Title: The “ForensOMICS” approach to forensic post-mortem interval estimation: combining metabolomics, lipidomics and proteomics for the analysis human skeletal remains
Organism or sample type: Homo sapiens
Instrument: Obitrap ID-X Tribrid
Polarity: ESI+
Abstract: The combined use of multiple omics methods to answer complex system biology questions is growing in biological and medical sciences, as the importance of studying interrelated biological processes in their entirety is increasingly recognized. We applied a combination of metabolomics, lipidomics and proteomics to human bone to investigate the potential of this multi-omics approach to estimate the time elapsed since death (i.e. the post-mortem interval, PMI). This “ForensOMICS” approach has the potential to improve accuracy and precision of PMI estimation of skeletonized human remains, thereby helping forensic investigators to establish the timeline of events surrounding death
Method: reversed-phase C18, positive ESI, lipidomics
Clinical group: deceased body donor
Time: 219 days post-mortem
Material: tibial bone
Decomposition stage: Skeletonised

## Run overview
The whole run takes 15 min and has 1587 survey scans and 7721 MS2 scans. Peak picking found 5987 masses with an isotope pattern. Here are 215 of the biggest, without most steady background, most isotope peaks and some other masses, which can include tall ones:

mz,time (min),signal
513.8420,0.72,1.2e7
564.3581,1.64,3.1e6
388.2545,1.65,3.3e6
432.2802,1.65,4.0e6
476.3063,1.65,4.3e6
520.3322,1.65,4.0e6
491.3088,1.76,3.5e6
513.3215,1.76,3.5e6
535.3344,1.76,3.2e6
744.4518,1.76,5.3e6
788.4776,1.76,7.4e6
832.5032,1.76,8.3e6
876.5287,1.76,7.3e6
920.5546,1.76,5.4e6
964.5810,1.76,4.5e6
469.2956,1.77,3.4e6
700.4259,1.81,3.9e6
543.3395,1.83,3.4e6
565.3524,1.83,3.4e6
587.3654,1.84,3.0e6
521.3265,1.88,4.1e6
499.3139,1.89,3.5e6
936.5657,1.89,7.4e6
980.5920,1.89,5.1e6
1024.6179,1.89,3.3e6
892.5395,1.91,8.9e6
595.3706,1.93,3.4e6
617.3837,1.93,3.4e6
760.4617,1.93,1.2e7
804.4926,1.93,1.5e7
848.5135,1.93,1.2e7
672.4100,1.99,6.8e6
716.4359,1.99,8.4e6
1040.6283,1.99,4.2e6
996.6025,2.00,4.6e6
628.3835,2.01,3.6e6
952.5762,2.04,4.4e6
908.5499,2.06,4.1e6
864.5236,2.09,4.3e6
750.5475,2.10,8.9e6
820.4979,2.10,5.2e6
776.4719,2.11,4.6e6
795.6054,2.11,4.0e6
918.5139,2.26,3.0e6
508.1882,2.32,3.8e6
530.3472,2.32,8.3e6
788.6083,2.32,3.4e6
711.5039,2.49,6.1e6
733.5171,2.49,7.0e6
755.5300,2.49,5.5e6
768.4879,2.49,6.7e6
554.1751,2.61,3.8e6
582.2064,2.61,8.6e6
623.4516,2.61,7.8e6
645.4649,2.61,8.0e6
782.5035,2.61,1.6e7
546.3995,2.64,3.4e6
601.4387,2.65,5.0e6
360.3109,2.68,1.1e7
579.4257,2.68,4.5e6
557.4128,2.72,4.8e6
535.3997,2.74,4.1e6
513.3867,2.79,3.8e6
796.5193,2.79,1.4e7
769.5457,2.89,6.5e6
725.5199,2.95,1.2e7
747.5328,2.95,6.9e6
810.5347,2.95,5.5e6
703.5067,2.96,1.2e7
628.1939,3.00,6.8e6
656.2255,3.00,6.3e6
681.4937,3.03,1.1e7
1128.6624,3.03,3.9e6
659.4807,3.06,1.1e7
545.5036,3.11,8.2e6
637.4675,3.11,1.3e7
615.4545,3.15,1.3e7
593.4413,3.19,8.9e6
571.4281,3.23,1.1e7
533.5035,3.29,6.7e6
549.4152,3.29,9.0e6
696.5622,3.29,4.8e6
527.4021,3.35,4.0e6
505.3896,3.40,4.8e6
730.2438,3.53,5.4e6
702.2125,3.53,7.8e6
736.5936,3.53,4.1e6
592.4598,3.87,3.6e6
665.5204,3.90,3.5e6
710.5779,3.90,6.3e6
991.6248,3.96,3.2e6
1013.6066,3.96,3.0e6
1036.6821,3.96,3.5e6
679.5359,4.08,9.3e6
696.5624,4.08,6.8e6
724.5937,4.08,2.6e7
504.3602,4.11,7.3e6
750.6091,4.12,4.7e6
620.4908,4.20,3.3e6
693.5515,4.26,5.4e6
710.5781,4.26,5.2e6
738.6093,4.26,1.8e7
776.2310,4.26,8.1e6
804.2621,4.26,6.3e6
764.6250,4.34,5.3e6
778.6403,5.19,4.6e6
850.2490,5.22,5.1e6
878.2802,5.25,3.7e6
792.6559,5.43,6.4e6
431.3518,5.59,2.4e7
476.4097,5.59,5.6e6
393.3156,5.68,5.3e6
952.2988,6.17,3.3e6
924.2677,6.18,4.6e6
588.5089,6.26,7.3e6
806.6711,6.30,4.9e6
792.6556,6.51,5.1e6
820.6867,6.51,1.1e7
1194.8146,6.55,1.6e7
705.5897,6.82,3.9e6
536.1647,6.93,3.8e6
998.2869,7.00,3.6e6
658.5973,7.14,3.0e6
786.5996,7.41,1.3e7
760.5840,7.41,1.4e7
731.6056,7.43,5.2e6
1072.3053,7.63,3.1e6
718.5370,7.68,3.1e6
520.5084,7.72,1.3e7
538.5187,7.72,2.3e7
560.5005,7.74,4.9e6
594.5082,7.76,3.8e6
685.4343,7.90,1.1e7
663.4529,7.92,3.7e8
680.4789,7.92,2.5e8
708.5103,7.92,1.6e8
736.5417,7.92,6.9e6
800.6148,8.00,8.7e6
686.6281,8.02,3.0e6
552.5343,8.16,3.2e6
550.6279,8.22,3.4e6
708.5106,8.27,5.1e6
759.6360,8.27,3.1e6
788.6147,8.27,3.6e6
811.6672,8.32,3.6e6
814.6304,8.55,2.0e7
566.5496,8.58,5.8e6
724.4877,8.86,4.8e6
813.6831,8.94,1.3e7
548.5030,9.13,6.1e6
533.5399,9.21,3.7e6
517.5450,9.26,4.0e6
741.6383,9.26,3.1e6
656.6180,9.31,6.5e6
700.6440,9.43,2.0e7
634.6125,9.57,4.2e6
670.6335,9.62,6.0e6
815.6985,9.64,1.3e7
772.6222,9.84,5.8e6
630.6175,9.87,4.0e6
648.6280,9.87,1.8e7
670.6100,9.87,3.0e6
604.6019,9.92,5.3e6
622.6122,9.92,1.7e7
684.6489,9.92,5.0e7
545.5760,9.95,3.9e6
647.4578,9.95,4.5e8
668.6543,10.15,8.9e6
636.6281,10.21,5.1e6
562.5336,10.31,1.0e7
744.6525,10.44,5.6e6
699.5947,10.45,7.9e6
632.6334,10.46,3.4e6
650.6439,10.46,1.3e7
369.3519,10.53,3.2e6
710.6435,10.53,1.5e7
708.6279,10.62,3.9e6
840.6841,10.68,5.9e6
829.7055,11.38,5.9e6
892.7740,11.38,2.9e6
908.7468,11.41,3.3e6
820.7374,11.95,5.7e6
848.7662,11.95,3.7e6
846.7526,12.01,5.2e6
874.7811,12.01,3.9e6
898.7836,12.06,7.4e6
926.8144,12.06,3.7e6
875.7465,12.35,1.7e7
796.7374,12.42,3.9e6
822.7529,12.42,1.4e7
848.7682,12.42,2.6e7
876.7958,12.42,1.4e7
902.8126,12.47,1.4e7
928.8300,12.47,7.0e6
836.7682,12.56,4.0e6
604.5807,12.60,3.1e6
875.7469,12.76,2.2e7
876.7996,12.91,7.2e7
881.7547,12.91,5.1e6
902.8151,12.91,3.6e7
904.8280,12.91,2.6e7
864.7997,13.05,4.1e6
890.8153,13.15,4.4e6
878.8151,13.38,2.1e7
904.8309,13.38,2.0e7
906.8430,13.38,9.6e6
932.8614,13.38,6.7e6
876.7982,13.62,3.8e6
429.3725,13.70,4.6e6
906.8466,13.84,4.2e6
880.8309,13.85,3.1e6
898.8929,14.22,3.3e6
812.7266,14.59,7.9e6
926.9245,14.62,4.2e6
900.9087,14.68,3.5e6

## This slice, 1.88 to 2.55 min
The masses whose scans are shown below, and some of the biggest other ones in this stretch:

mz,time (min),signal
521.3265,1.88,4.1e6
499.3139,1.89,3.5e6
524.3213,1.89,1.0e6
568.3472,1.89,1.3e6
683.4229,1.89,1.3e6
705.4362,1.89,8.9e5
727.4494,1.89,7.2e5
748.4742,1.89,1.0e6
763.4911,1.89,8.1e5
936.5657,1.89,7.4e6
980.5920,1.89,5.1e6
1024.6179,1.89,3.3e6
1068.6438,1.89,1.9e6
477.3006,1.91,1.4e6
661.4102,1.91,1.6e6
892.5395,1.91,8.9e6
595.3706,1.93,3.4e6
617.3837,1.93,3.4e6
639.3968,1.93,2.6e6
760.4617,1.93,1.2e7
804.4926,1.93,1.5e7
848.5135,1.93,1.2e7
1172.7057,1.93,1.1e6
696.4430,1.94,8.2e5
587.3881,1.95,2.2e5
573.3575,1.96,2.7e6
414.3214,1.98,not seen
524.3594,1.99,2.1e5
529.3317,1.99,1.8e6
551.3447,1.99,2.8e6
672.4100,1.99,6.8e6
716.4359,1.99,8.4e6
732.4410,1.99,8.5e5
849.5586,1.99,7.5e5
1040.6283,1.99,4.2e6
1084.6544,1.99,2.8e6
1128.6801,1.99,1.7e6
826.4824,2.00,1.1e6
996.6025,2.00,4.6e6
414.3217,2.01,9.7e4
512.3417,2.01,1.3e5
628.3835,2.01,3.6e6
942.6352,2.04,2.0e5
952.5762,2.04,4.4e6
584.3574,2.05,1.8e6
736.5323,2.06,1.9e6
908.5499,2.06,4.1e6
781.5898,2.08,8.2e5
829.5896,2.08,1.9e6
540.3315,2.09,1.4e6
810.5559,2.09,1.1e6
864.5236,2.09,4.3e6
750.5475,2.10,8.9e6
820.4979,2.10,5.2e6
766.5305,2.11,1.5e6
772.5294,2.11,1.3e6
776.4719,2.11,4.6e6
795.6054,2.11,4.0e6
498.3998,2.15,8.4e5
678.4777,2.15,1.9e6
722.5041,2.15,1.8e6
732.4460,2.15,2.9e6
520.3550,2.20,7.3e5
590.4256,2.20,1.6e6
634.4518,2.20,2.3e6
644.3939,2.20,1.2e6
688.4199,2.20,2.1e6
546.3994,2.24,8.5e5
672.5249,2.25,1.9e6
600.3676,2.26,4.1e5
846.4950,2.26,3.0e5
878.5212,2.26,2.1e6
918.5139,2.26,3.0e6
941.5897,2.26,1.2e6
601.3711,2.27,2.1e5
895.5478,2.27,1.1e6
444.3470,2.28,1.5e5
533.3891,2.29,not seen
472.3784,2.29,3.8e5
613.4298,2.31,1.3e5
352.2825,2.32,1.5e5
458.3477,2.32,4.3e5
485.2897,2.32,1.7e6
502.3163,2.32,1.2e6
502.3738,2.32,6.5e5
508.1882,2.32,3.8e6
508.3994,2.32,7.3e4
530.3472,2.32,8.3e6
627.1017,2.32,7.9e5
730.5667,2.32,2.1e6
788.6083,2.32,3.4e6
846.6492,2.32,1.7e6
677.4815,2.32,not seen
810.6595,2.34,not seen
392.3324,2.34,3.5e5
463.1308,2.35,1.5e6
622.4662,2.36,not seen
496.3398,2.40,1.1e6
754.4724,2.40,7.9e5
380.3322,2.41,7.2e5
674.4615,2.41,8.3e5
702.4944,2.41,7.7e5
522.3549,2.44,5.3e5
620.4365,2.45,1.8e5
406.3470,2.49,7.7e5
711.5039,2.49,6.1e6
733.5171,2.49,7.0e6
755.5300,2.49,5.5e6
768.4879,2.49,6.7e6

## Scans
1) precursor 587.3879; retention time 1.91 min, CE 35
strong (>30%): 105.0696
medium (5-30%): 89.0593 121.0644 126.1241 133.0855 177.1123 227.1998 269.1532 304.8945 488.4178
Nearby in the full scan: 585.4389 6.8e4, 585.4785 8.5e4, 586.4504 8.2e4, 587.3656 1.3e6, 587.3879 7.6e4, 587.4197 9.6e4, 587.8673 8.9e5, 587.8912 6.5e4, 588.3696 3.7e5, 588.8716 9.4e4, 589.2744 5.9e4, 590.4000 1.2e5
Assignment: Fragments with one fitting formula: 121.0644 C8H9O+, 105.0696 C8H9+, 89.0593 C4H9O2+. Tentative formulas, best first: C30H55N2O9+ 0.13. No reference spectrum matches. The spectrum may be mixed.

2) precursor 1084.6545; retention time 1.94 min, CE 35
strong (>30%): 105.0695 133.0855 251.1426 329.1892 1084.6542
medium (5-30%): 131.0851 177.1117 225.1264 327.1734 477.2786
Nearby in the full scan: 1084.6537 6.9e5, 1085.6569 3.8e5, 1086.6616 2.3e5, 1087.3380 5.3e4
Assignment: Fragments with one fitting formula: 131.0851 C10H11+, 105.0695 C8H9+. Formula: undetermined. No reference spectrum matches.

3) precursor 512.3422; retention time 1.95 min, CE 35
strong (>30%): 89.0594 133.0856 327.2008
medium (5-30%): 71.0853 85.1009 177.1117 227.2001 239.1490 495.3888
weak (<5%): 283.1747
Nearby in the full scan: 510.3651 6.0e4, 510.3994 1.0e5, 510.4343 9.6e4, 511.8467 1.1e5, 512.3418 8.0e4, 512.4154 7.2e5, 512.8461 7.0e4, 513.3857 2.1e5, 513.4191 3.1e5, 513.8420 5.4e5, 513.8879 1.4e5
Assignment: Tentative composition C24H50NO10+. (p = 0.67) The spectrum may be mixed.
Annotated peaks: m/z 71.0853 C5H11+ | m/z 85.1009 C6H13+ | m/z 89.0594 C4H9O2+ | m/z 177.1117 C8H17O4+ | m/z 227.2001 C14H27O2+ | m/z 239.1490 C10H23O6+ | m/z 283.1747 C12H27O7+ | m/z 327.2008 C14H31O8+

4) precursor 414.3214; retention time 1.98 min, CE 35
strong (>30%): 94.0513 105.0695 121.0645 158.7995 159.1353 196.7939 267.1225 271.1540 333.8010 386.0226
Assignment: Tentative composition C23H44NO5+. This scan alone may not settle the call.

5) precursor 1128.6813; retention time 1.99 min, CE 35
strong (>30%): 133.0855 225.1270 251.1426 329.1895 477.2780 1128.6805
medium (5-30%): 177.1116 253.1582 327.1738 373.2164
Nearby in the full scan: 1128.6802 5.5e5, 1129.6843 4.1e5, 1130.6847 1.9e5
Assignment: Formula: undetermined. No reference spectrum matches.

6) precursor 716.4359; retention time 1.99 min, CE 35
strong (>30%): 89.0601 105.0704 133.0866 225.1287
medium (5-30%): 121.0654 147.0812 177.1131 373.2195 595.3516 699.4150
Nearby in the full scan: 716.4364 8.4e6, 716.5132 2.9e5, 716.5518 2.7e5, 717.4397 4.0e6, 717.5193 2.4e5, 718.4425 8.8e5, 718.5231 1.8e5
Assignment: Fragments with one fitting formula: 89.0601 C4H9O2+. Formula: undetermined. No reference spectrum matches.

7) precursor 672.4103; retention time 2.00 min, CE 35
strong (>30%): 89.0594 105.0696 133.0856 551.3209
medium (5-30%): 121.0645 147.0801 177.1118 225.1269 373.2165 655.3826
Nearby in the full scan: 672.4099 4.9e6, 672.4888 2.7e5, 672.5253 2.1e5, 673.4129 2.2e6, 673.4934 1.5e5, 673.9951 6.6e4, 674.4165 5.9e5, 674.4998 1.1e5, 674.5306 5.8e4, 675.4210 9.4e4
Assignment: Tentative composition C38H58NO9+. This scan alone may not settle the call. (p = 0.73).
Structure candidates for C38H54O9 [M+NH4]+, most likely first: CC(OCCOCCOCCOCCOCCOCCOCCOCCOc1ccc(C(C)c2ccccc2)cc1)c1ccccc1 (in silico), p=10% | none of these, p=90%
Annotated peaks: m/z 105.0696 C8H9+ | m/z 121.0645 C8H9O+ | m/z 147.0801 C10H11O+ | m/z 225.1269 C16H17O+ | m/z 551.3209 C30H47O9+ | m/z 655.3826 C38H55O9+ (loss of NH3)

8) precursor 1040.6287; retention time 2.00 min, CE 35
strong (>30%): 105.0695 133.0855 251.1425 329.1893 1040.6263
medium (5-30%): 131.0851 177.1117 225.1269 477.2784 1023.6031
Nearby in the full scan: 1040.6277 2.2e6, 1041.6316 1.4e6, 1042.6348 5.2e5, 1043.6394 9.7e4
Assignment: Losses from the precursor: NH3 to 1023.6031. Fragments with one fitting formula: 131.0851 C10H11+, 105.0695 C8H9+. Formula: undetermined. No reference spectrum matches.

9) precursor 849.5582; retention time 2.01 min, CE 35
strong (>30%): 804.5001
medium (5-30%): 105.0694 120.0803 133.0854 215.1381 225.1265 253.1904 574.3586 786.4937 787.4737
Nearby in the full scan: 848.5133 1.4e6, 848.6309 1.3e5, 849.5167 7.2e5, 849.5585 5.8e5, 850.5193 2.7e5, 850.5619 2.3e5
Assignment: Losses from the precursor: C2H7N to 804.5001. Fragments with one fitting formula: 120.0803 C8H10N+, 105.0694 C8H9+. Formula: undetermined. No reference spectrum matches. The spectrum may be mixed.

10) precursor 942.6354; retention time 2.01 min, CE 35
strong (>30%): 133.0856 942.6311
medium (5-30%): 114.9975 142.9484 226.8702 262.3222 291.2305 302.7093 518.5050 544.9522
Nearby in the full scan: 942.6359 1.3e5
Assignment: Tentative composition C47H92NO17+. This scan alone may not settle the call.

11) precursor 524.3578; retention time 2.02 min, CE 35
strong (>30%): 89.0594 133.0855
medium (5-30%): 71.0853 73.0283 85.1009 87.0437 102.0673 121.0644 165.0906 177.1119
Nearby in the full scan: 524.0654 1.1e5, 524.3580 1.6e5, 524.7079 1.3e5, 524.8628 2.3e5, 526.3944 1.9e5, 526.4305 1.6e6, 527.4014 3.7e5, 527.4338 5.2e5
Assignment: Tentative composition C29H50NO7+. This spectrum alone may not be enough to confirm it. (p = 0.73) The spectrum may be mixed.
Annotated peaks: m/z 71.0853 C5H11+ | m/z 73.0283 C3H5O2+ | m/z 85.1009 C6H13+ | m/z 87.0437 C4H7O2+ | m/z 121.0644 C8H9O+ | m/z 165.0906 C10H13O2+

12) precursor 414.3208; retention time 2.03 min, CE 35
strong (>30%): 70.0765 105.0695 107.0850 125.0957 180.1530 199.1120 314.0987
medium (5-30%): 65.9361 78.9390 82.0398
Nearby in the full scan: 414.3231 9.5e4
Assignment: Composition C23H44NO5+; not identified further. (p = 0.90).
Structure candidates for C23H40O5 [M+NH4]+, most likely first: Pimilprost, CCCCC(C)CC(O)C=CC1C(O)CC2CC(CCOCC(=O)OC)CC21, p=29% | none of these, p=71%
Annotated peaks: m/z 105.0695 C8H9+ | m/z 107.0850 C8H11+ | m/z 125.0957 C8H13O+ | m/z 199.1120 C14H15O+

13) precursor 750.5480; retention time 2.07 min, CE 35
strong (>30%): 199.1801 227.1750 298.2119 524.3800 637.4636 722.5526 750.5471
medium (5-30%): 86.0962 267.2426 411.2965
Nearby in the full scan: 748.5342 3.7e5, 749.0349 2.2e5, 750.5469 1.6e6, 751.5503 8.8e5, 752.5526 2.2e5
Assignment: C39H72N7O7+; most likely C39H71N7O7 as [M+H]+. No structure assigned. (p = 0.99). Likely class: Carboxylic acids and derivatives.
Structure candidates for C39H71N7O7 [M+H]+, most likely first: CC(C)CC1NC(=O)C(C)NC(=O)C(CC(C)C)NC(=O)C(CC(C)C)NC(=O)C(CC(C)C)NC(=O)C(CC(C)C)NC(=O)C(CC(C)C)NC1=O (in silico), p=13% | none of these, p=87%
Annotated peaks: m/z 86.0962 C5H12N+ | m/z 199.1801 C11H23N2O+ | m/z 227.1750 C12H23N2O2+ | m/z 267.2426 C16H31N2O+ | m/z 298.2119 C15H28N3O3+ | m/z 524.3800 C27H50N5O5+ | m/z 637.4636 C33H61N6O6+ | m/z 722.5526 C38H72N7O6+ (loss of CO) | m/z 750.5471 C39H72N7O7+ precursor

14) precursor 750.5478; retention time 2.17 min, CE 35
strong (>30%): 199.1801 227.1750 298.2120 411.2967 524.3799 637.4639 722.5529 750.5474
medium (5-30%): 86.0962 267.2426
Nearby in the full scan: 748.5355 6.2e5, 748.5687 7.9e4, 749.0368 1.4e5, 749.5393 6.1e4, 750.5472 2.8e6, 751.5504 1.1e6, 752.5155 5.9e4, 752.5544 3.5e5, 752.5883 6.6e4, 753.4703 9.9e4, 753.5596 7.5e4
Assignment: C39H72N7O7+; most likely C39H71N7O7 as [M+H]+. No structure assigned. (p = 0.99). Likely class: Carboxylic acids and derivatives.
Structure candidates for C39H71N7O7 [M+H]+, most likely first: CC(C)CC1NC(=O)C(C)NC(=O)C(CC(C)C)NC(=O)C(CC(C)C)NC(=O)C(CC(C)C)NC(=O)C(CC(C)C)NC(=O)C(CC(C)C)NC1=O (in silico), p=13% | none of these, p=87%
Annotated peaks: m/z 86.0962 C5H12N+ | m/z 199.1801 C11H23N2O+ | m/z 227.1750 C12H23N2O2+ | m/z 267.2426 C16H31N2O+ | m/z 298.2120 C15H28N3O3+ | m/z 524.3799 C27H50N5O5+ | m/z 637.4639 C33H61N6O6+ | m/z 722.5529 C38H72N7O6+ (loss of CO) | m/z 750.5474 C39H72N7O7+ precursor

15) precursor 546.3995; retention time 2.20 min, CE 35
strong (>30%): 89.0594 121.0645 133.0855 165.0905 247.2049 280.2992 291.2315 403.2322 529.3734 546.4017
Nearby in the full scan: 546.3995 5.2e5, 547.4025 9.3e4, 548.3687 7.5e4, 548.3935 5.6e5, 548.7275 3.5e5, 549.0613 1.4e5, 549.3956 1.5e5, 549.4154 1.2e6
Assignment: Composition C29H56NO8+; not identified further. (p = 1.00).
Annotated peaks: m/z 121.0645 C8H9O+ | m/z 165.0905 C10H13O2+ | m/z 247.2049 C17H27O+ | m/z 280.2992 C19H38N+ | m/z 291.2315 C19H31O2+ | m/z 403.2322 C20H35O8+ | m/z 529.3734 C29H53O8+ (loss of NH3) | m/z 546.4017 C29H56NO8+ precursor

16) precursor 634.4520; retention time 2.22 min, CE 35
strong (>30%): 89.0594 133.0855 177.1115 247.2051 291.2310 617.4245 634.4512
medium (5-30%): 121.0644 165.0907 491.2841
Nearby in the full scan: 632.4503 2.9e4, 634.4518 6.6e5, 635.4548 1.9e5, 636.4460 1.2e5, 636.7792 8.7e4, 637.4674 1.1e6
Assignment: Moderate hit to Nonoxynol-9, c1cc(CCCCCCCCC)ccc1OCCOCCOCCOCCOCCOCCOCCOCCOCCO; C33H60O10 as [M+NH4]+. The formula is firmer than the structure.
Annotated peaks: m/z 89.0594 C4H9O2+ | m/z 121.0644 C8H9O+ | m/z 165.0907 C10H13O2+ | m/z 177.1115 C8H17O4+ | m/z 247.2051 C17H27O+ | m/z 291.2310 C19H31O2+ | m/z 491.2841 C24H43O10+ | m/z 617.4245 C33H61O10+ (loss of NH3) | m/z 634.4512 C33H64NO10+ precursor

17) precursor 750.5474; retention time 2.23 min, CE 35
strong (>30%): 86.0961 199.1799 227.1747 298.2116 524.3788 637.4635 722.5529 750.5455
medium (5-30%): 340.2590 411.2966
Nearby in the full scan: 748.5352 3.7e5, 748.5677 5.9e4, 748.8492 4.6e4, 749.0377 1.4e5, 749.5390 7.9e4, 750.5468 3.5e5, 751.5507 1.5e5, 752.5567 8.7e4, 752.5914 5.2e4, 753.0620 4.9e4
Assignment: C39H72N7O7+; most likely C39H71N7O7 as [M+H]+. No structure assigned. (p = 0.98).
Structure candidates for C39H71N7O7 [M+H]+, most likely first: CC(C)CC1NC(=O)C(C)NC(=O)C(CC(C)C)NC(=O)C(CC(C)C)NC(=O)C(CC(C)C)NC(=O)C(CC(C)C)NC(=O)C(CC(C)C)NC1=O (in silico), p=13% | none of these, p=87%
Annotated peaks: m/z 86.0961 C5H12N+ | m/z 199.1799 C11H23N2O+ | m/z 227.1747 C12H23N2O2+ | m/z 298.2116 C15H28N3O3+ | m/z 340.2590 C18H34N3O3+ | m/z 524.3788 C27H50N5O5+ | m/z 637.4635 C33H61N6O6+ | m/z 722.5529 C38H72N7O6+ (loss of CO) | m/z 750.5455 C39H72N7O7+ precursor

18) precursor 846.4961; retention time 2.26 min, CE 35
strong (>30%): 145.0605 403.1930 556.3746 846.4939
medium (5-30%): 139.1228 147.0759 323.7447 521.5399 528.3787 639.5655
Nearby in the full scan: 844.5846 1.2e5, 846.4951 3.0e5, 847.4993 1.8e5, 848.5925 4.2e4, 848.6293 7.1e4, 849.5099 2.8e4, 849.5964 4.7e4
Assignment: Fragments with one fitting formula: 147.0759 C5H11N2O3+, 145.0605 C5H9N2O3+, 139.1228 C8H15N2+. Formula: undetermined. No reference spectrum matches.

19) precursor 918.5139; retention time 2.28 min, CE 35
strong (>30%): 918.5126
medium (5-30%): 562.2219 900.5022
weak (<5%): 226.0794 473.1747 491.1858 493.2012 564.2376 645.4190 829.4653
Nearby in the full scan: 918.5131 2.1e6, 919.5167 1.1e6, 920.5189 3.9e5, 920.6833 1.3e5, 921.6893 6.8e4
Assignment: Tentatively Verucopeptin, CCC(C)CC(C)CC(C)C=C(C)C1OC(O)(C(C)(O)C(=O)NC2C(=O)N3NCCCC3C(=O)N(O)CC(=O)N(C)CC(=O)NCC(=O)N(C)CC(=O)OC2C(C)C)CCC1OC or a related isomer (C43H73N7O13, [M+Na]+). (p = 0.52).
Structure candidates for C43H73N7O13 [M+Na]+, most likely first: Verucopeptin, CCC(C)CC(C)CC(C)C=C(C)C1OC(O)(C(C)(O)C(=O)NC2C(=O)N3NCCCC3C(=O)N(O)CC(=O)N(C)CC(=O)NCC(=O)N(C)CC(=O)OC2C(C)C)CCC1OC, p=41% | CCC(C)CC(C)CC(C)C=C(C)C(O)C(CCC(=O)C(C)(O)C(=O)N1C(=O)CN(C)C(=O)CNC(=O)CN(C)C(=O)CN(O)C(=O)C2CCCNN2C(=O)C1C(O)C(C)C)OC, p=8% | none of these, p=51%
Annotated peaks: m/z 226.0794 C7H13N3NaO4+ | m/z 900.5022 C43H71N7NaO12+ (loss of H2O) | m/z 918.5126 C43H73N7NaO13+ precursor

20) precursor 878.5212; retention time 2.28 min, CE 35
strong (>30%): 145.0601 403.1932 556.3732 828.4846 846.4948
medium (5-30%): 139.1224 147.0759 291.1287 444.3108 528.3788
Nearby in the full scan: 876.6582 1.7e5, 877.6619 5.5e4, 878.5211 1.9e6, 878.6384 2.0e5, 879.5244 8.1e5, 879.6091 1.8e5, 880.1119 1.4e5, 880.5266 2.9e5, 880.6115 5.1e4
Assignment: Losses from the precursor: CH4O to 846.4948. Fragments with one fitting formula: 147.0759 C5H11N2O3+, 145.0601 C5H9N2O3+, 139.1224 C8H15N2+. Formula: undetermined. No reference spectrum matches.

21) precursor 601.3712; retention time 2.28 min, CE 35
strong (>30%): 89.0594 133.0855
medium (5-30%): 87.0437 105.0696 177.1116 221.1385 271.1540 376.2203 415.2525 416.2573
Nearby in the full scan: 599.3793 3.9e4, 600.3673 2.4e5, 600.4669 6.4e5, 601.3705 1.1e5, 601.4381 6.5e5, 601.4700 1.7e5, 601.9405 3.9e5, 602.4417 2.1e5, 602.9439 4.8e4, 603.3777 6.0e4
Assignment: Fragments with one fitting formula: 105.0696 C8H9+, 89.0594 C4H9O2+, 87.0437 C4H7O2+. Formula: undetermined. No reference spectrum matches. The spectrum may be mixed.

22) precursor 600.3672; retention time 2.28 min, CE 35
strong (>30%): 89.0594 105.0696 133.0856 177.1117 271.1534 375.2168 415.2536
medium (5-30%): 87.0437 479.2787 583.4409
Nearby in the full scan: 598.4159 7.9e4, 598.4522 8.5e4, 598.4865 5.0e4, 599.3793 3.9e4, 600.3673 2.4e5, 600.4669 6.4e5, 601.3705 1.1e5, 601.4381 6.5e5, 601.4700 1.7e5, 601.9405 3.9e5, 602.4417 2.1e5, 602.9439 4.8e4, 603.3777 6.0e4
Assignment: Fragments with one fitting formula: 105.0696 C8H9+, 89.0594 C4H9O2+, 87.0437 C4H7O2+. Formula: undetermined. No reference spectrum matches. The spectrum may be mixed.

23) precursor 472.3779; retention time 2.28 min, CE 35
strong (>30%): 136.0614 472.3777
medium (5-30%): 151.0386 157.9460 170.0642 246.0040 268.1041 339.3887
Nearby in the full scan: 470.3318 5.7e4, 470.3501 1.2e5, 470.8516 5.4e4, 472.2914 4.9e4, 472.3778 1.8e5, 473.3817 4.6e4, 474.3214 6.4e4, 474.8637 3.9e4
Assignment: Tentative composition C30H50NO3+. This scan alone may not settle the call. Much of the strong signal is not assigned to this ion.

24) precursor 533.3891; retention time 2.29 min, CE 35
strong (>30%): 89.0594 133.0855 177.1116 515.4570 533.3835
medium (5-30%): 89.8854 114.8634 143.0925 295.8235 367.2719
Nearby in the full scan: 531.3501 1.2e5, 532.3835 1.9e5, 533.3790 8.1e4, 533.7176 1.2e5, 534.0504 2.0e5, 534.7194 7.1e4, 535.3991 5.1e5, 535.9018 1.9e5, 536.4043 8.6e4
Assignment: Fragments with one fitting formula: 143.0925 C5H11N4O+, 89.0594 C4H9O2+. Formula: undetermined. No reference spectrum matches.

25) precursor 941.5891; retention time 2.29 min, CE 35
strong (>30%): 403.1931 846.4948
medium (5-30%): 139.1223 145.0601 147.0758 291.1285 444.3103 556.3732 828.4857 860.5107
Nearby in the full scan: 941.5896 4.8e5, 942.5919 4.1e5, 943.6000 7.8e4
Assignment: Fragments with one fitting formula: 147.0758 C5H11N2O3+, 145.0601 C5H9N2O3+, 139.1223 C8H15N2+. Formula: undetermined. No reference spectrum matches.

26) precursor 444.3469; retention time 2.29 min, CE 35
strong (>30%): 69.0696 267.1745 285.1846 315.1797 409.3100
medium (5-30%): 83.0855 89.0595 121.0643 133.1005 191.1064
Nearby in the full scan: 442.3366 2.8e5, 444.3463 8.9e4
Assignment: Tentative composition C28H46NO3+. (p = 0.83).
Annotated peaks: m/z 69.0696 C5H9+ | m/z 83.0855 C6H11+ | m/z 121.0643 C8H9O+ | m/z 191.1064 C12H15O2+ | m/z 285.1846 C19H25O2+ | m/z 409.3100 C28H41O2+ (loss of H2O + NH3)

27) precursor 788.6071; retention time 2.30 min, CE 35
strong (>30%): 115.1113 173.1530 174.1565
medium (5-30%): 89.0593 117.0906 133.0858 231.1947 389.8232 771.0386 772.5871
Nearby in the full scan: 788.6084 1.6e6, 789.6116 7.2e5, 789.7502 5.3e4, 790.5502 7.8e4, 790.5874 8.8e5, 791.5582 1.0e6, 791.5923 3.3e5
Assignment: Tentative composition C40H86NO13+. This scan alone may not settle the call. (p = 0.71).
Structure candidates for C40H82O13 [M+NH4]+, most likely first: CCCCCCCCCCCCCCCCOCCOCCOCCOCCOCCOCCOCCOCCOCCOCCOCCOCCO, p=18% | CCCCCCCCCCOCCOCCOCCOCCOCCOCCOCCOCCOCCOCCOCCOCCOCCCCCC, p=3% | none of these, p=79%
Annotated peaks: m/z 89.0593 C4H9O2+ | m/z 115.1113 C7H15O+ | m/z 117.0906 C6H13O2+ | m/z 173.1530 C10H21O2+ | m/z 231.1947 C13H27O3+

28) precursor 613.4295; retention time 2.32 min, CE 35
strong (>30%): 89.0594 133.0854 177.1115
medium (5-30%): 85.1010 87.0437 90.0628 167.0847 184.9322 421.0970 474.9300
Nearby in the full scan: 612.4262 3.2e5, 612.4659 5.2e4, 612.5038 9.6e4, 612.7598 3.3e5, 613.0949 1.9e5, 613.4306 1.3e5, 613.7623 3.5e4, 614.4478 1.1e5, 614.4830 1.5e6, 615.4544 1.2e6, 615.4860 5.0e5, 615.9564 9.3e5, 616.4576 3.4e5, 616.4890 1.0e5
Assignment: Tentative composition C34H61O9+. This scan alone may not settle the call. (p = 0.73) The spectrum may be mixed.
Annotated peaks: m/z 85.1010 C6H13+ | m/z 87.0437 C4H7O2+ | m/z 167.0847 C13H11+

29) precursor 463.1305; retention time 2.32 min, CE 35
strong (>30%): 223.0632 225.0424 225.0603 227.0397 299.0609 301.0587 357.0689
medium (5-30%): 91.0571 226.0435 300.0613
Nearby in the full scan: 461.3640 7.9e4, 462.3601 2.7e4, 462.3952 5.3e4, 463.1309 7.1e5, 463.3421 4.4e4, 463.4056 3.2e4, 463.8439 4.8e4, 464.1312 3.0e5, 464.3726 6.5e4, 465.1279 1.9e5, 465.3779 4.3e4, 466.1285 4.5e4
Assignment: Formula: undetermined. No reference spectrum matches.

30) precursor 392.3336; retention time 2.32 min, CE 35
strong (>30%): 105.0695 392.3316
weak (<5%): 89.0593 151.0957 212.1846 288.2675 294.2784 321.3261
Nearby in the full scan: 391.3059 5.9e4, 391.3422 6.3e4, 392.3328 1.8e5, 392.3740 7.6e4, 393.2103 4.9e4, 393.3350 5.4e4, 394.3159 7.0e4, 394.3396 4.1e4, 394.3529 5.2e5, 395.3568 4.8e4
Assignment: Fragments with one fitting formula: 105.0695 C8H9+, 89.0593 C4H9O2+. Tentative formulas, best first: C25H46NS+ 0.14. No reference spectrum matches.

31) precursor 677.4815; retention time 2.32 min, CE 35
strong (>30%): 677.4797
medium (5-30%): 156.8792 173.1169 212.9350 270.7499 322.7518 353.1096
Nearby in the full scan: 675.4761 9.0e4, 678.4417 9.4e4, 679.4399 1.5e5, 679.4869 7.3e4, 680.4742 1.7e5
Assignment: Tentative composition C34H70NaO11+. This ion alone may not settle the call.

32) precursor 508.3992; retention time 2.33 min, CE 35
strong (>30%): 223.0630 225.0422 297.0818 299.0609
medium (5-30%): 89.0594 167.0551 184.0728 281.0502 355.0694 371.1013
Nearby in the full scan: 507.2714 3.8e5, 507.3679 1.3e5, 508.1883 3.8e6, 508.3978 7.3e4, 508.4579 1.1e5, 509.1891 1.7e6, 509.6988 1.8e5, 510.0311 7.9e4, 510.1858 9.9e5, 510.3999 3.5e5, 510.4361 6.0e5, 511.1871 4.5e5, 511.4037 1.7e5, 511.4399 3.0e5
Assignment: Fragments with one fitting formula: 89.0594 C4H9O2+. Formula: undetermined. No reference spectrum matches. The spectrum may be mixed.

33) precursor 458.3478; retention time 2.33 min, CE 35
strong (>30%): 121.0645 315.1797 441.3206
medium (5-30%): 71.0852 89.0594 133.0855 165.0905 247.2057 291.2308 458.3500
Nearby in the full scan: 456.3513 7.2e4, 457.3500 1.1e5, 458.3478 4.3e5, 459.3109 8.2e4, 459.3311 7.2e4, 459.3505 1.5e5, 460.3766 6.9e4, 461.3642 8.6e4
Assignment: C25H48NO6+; most likely C25H44O6 as [M+NH4]+. No structure assigned. (p = 0.97). Likely class: Benzene and substituted derivatives.
Structure candidates for C25H44O6 [M+NH4]+, most likely first: CCCCCCC(C)(C)c1ccc(OCCOCCOCCOCCOCCO)cc1, p=28% | CCCCCCCCCc1ccc(OCCOCCOCCOCCOCCO)cc1, p=14% | none of these, p=58%
Annotated peaks: m/z 71.0852 C5H11+ | m/z 121.0645 C8H9O+ | m/z 165.0905 C10H13O2+ | m/z 247.2057 C17H27O+ | m/z 315.1797 C16H27O6+ | m/z 441.3206 C25H45O6+ (loss of NH3) | m/z 458.3500 C25H48NO6+ precursor

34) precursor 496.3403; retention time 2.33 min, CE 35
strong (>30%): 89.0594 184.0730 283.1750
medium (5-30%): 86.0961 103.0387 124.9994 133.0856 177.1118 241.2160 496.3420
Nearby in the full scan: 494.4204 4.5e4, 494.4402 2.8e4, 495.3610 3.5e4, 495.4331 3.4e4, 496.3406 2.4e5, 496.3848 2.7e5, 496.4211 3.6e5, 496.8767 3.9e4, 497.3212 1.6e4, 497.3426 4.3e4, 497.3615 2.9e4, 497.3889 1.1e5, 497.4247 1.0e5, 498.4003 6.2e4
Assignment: Composition C24H51NO7P+; not identified further. (p = 1.00).
Annotated peaks: m/z 86.0961 C5H12N+ | m/z 103.0387 C4H7O3+ | m/z 124.9994 C2H6O4P+ | m/z 184.0730 C5H15NO4P+ | m/z 241.2160 C15H29O2+ | m/z 496.3420 C24H51NO7P+ precursor

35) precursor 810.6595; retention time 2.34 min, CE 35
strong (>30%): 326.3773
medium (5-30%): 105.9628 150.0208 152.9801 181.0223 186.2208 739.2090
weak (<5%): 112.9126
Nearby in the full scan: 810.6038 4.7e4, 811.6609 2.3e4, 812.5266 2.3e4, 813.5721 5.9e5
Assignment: Tentative composition C51H88NO6+. (p = 0.71).
Annotated peaks: m/z 186.2208 C12H28N+ | m/z 326.3773 C22H48N+

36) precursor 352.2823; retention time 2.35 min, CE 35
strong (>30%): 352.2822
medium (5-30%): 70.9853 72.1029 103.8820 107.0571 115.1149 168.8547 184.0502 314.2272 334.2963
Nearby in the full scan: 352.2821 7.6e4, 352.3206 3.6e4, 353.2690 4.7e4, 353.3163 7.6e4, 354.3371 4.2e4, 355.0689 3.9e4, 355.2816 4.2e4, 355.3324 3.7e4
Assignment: Tentative composition C21H38NO3+. This scan alone may not settle the call.

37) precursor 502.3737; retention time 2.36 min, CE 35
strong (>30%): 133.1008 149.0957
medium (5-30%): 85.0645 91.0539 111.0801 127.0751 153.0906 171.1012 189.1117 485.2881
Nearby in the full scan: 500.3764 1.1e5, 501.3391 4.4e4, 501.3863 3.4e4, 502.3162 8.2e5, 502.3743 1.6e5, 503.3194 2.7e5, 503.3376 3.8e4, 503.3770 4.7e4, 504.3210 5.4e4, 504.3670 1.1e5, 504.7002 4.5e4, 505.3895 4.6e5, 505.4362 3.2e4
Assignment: Tentative composition C27H52NO7+. (p = 0.59) The spectrum may be mixed.
Structure candidates for C27H48O7 [M+NH4]+, most likely first: CCCCCCCCCc1ccc(OCCOCCOCCOCCOCCOCCO)cc1, p=41% | none of these, p=59%
Annotated peaks: m/z 85.0645 C5H9O+ | m/z 91.0539 C7H7+ | m/z 111.0801 C7H11O+ | m/z 127.0751 C7H11O2+ | m/z 149.0957 C10H13O+ | m/z 153.0906 C9H13O2+ | m/z 171.1012 C9H15O3+ | m/z 189.1117 C9H17O4+

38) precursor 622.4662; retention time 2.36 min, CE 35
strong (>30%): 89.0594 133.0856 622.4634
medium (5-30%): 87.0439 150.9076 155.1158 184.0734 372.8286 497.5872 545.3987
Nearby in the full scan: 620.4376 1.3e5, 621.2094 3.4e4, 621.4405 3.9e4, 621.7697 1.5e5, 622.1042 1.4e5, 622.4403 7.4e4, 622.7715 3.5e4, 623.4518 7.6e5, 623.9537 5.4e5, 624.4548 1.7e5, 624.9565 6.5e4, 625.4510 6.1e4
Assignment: Tentative composition C36H64NO7+. (p = 0.55).
Annotated peaks: m/z 87.0439 C4H7O2+ | m/z 622.4634 C36H64NO7+ precursor

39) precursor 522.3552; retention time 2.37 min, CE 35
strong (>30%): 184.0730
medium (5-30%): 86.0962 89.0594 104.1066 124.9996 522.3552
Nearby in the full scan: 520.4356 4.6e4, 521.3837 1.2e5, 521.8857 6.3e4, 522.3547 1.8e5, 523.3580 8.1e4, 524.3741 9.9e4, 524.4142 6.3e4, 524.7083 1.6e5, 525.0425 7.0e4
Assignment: lysophosphatidylcholine; LPC 18:1; C26H52NO7P; [M+H]+.
Annotated peaks: m/z 86.0962 C5H12N+ | m/z 104.1066 C5H14NO+ | m/z 124.9996 C2H6O4P+ | m/z 184.0730 C5H15NO4P+ | m/z 522.3552 C26H53NO7P+ precursor

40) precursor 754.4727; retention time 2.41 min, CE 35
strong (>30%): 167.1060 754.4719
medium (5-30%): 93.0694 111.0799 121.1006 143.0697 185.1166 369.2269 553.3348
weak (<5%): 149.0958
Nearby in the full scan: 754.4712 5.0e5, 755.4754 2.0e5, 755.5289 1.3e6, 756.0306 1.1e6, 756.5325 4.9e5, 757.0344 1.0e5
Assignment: Composition C40H68NO12+; not identified further. (p = 1.00). Likely class: Macrolides and analogues.
Annotated peaks: m/z 93.0694 C7H9+ | m/z 111.0799 C7H11O+ | m/z 121.1006 C9H13+ | m/z 143.0697 C7H11O3+ | m/z 149.0958 C10H13O+ | m/z 167.1060 C10H15O2+ | m/z 185.1166 C10H17O3+ | m/z 369.2269 C20H33O6+ | m/z 553.3348 C30H49O9+ | m/z 754.4719 C40H68NO12+ precursor

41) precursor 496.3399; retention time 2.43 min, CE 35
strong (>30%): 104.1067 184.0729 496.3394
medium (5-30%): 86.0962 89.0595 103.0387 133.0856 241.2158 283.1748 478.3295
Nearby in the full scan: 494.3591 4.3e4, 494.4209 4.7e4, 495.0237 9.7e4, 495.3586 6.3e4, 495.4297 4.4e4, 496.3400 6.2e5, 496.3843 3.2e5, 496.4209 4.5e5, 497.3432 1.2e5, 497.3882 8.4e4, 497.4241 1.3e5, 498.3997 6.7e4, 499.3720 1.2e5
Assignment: [M+H]+ of C24H50NO7P. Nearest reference: LPC 16:0; the fit is partial. Belongs to lysophosphatidylcholine.
Annotated peaks: m/z 86.0962 C5H12N+ | m/z 104.1067 C5H14NO+ | m/z 184.0729 C5H15NO4P+ | m/z 478.3295 C24H49NO6P+ (loss of H2O) | m/z 496.3394 C24H51NO7P+ precursor

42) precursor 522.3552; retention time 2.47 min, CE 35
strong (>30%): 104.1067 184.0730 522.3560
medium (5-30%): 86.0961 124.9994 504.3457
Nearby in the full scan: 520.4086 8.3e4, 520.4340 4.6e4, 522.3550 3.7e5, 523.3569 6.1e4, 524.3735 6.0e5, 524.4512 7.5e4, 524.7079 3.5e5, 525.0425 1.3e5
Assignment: Fragments are those of a lysophosphatidylcholine. Mass fits LPC 18:1, C26H52NO7P, as [M+H]+. Double-bond position and branching are not determined.
Annotated peaks: m/z 86.0961 C5H12N+ | m/z 104.1067 C5H14NO+ | m/z 124.9994 C2H6O4P+ | m/z 184.0730 C5H15NO4P+ | m/z 522.3560 C26H53NO7P+ precursor

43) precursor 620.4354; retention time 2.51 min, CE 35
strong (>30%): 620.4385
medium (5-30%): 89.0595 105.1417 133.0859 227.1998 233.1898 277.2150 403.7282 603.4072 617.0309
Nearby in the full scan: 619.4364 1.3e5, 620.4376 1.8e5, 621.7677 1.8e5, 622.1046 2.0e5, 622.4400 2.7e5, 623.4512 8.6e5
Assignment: C32H62NO10+; most likely C32H58O10 as [M+NH4]+. No structure assigned. (p = 0.93).
Structure candidates for C32H58O10 [M+NH4]+, most likely first: Igepal CA, CC(C)(C)CC(C)(C)c1ccc(OCCOCCOCCOCCOCCOCCOCCOCCOCCO)cc1, p=36% | CCCCCCCCc1ccc(OCCOCCOCCOCCOCCOCCOCCOCCOCCO)cc1, p=17% | CCCCCCCCc1ccccc1OCCOCCOCCOCCOCCOCCOCCOCCOCCO, p=3% | none of these, p=44%
Annotated peaks: m/z 89.0595 C4H9O2+ | m/z 227.1998 C14H27O2+ | m/z 233.1898 C16H25O+ | m/z 277.2150 C18H29O2+ | m/z 603.4072 C32H59O10+ (loss of NH3) | m/z 620.4385 C32H62NO10+ precursor

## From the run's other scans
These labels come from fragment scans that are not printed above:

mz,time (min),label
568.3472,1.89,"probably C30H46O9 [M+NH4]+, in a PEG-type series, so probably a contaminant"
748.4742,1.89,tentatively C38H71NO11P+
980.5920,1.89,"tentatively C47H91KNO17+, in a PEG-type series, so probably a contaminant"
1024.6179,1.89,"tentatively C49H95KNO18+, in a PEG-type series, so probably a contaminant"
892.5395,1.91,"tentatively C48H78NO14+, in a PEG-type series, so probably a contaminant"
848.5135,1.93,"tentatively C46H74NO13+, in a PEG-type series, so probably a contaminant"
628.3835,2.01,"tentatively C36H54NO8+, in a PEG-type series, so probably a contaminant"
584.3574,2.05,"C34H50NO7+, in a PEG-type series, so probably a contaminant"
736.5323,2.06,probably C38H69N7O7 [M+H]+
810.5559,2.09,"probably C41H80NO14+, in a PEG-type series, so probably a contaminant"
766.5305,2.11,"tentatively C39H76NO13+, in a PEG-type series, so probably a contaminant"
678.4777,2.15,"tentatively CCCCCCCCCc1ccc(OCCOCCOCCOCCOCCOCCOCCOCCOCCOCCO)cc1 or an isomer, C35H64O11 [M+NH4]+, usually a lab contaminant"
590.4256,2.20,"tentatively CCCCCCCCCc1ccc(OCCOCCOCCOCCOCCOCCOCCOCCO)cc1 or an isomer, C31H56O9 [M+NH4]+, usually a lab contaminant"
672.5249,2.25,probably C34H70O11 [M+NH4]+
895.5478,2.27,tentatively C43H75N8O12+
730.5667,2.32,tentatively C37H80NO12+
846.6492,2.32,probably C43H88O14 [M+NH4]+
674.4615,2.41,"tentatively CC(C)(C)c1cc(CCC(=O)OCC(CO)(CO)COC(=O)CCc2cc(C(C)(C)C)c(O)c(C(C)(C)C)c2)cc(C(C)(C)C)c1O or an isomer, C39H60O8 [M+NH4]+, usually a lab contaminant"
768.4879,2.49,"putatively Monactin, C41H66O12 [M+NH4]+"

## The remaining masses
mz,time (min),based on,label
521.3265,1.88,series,"likely an ethoxylated polymer, in a series 44.026 Da apart in neutral mass"
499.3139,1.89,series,"likely an ethoxylated polymer, in a series 44.026 Da apart in neutral mass"
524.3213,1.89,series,"likely an ethoxylated polymer, in a series 44.026 Da apart in neutral mass"
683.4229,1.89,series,"likely an ethoxylated polymer, in a series 44.026 Da apart in neutral mass"
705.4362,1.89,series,"likely an ethoxylated polymer, in a series 44.026 Da apart in neutral mass"
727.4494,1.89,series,"likely an ethoxylated polymer, in a series 44.026 Da apart in neutral mass"
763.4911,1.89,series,"likely an ethoxylated polymer, in a series 44.026 Da apart in neutral mass"
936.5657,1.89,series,"likely an ethoxylated polymer, in a series 44.026 Da apart in neutral mass"
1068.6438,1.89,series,"likely an ethoxylated polymer, in a series 44.026 Da apart in neutral mass"
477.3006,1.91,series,"likely an ethoxylated polymer, in a series 44.026 Da apart in neutral mass"
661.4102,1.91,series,"likely an ethoxylated polymer, in a series 44.026 Da apart in neutral mass"
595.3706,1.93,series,"likely an ethoxylated polymer, in a series 44.026 Da apart in neutral mass"
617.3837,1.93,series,"likely an ethoxylated polymer, in a series 44.026 Da apart in neutral mass"
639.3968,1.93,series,"likely an ethoxylated polymer, in a series 44.026 Da apart in neutral mass"
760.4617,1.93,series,"likely an ethoxylated polymer, in a series 44.026 Da apart in neutral mass"
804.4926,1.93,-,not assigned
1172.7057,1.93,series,"likely an ethoxylated polymer, in a series 44.026 Da apart in neutral mass"
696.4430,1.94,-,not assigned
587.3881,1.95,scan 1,not assigned
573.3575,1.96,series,"likely an ethoxylated polymer, in a series 44.026 Da apart in neutral mass"
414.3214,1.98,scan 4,"tentatively C23H44NO5+ (not in the survey scan, so doubtful)"
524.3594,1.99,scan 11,tentatively C29H50NO7+ (the spectrum may be mixed)
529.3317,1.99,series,"likely an ethoxylated polymer, in a series 44.026 Da apart in neutral mass"
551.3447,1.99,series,"likely an ethoxylated polymer, in a series 44.026 Da apart in neutral mass"
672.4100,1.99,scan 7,"tentatively C38H58NO9+, in a PEG-type series, so probably a contaminant"
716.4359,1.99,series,"likely an ethoxylated polymer, in a series 44.026 Da apart in neutral mass"
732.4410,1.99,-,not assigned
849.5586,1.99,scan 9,not assigned
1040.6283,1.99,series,"likely an ethoxylated polymer, in a series 44.026 Da apart in neutral mass"
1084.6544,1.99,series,"likely an ethoxylated polymer, in a series 44.026 Da apart in neutral mass"
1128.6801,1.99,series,"likely an ethoxylated polymer, in a series 44.026 Da apart in neutral mass"
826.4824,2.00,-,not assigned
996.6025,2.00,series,"likely an ethoxylated polymer, in a series 44.026 Da apart in neutral mass"
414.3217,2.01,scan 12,C23H44NO5+
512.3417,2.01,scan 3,tentatively C24H50NO10+ (the spectrum may be mixed)
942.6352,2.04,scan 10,tentatively C47H92NO17+
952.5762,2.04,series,"likely an ethoxylated polymer, in a series 44.026 Da apart in neutral mass"
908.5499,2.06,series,"likely an ethoxylated polymer, in a series 44.026 Da apart in neutral mass"
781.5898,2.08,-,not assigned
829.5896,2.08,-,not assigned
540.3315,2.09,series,"likely an ethoxylated polymer, in a series 44.026 Da apart in neutral mass"
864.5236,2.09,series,"likely an ethoxylated polymer, in a series 44.026 Da apart in neutral mass"
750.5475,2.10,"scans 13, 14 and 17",probably C39H71N7O7 [M+H]+
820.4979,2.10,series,"likely an ethoxylated polymer, in a series 44.026 Da apart in neutral mass"
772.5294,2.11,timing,probably [M+Na]+ of the molecule that gives 750.5475 (C39H71N7O7)
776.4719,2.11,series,"likely an ethoxylated polymer, in a series 44.026 Da apart in neutral mass"
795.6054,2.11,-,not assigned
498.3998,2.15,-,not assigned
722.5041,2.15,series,"likely an ethoxylated polymer, in a series 44.026 Da apart in neutral mass"
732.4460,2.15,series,"likely an ethoxylated polymer, in a series 44.026 Da apart in neutral mass"
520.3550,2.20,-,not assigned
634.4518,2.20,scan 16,"tentatively Nonoxynol-9 or an isomer, C33H60O10 [M+NH4]+, usually a lab contaminant"
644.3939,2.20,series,"likely an ethoxylated polymer, in a series 44.026 Da apart in neutral mass"
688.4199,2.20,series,"likely an ethoxylated polymer, in a series 44.026 Da apart in neutral mass"
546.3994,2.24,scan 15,"C29H56NO8+, in a PEG-type series, so probably a contaminant"
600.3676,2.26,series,"likely an ethoxylated polymer, in a series 44.026 Da apart in neutral mass"
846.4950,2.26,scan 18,not assigned
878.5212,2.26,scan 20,not assigned
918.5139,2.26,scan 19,"tentatively Verucopeptin or an isomer, C43H73N7O13 [M+Na]+"
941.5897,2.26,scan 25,not assigned
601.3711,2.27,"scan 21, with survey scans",probably an isotope peak of 600.3676
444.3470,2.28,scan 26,tentatively C28H46NO3+
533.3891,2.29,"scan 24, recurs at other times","not assigned (perhaps background, or a peak's tail)"
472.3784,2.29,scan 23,tentatively C30H50NO3+ (the spectrum may be mixed)
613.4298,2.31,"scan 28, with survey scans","probably an isotope peak of 612.4259, and not the ion that its scan alone suggests"
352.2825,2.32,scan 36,tentatively C21H38NO3+
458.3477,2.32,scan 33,"probably C25H44O6 [M+NH4]+, in a PEG-type series, so probably a contaminant"
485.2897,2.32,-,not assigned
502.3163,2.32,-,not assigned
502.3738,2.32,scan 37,"tentatively C27H52NO7+ (the spectrum may be mixed), in a PEG-type series, so probably a contaminant"
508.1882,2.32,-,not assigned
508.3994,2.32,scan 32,not assigned
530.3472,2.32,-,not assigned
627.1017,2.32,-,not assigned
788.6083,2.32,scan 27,tentatively C40H86NO13+
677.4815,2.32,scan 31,"tentatively C34H70NaO11+ (not in the survey scan, so doubtful)"
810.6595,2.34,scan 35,"tentatively C51H88NO6+ (not in the survey scan, so doubtful)"
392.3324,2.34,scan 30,not assigned
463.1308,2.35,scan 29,not assigned
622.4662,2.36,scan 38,"tentatively C36H64NO7+ (not in the survey scan, so doubtful)"
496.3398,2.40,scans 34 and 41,"tentatively LPC 16:0 or an isomer, C24H50NO7P [M+H]+"
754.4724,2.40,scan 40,C40H68NO12+
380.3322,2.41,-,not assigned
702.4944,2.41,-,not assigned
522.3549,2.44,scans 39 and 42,"LPC 18:1, C26H52NO7P [M+H]+"
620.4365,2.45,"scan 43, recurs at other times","probably C32H58O10 [M+NH4]+ (perhaps background, or a peak's tail)"
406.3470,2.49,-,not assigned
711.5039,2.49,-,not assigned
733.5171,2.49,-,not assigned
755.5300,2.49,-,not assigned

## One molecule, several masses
- At 2.10 min, 2 masses probably come from one molecule, C39H71N7O7: 750.5475 [M+H]+ and 772.5294 [M+Na]+.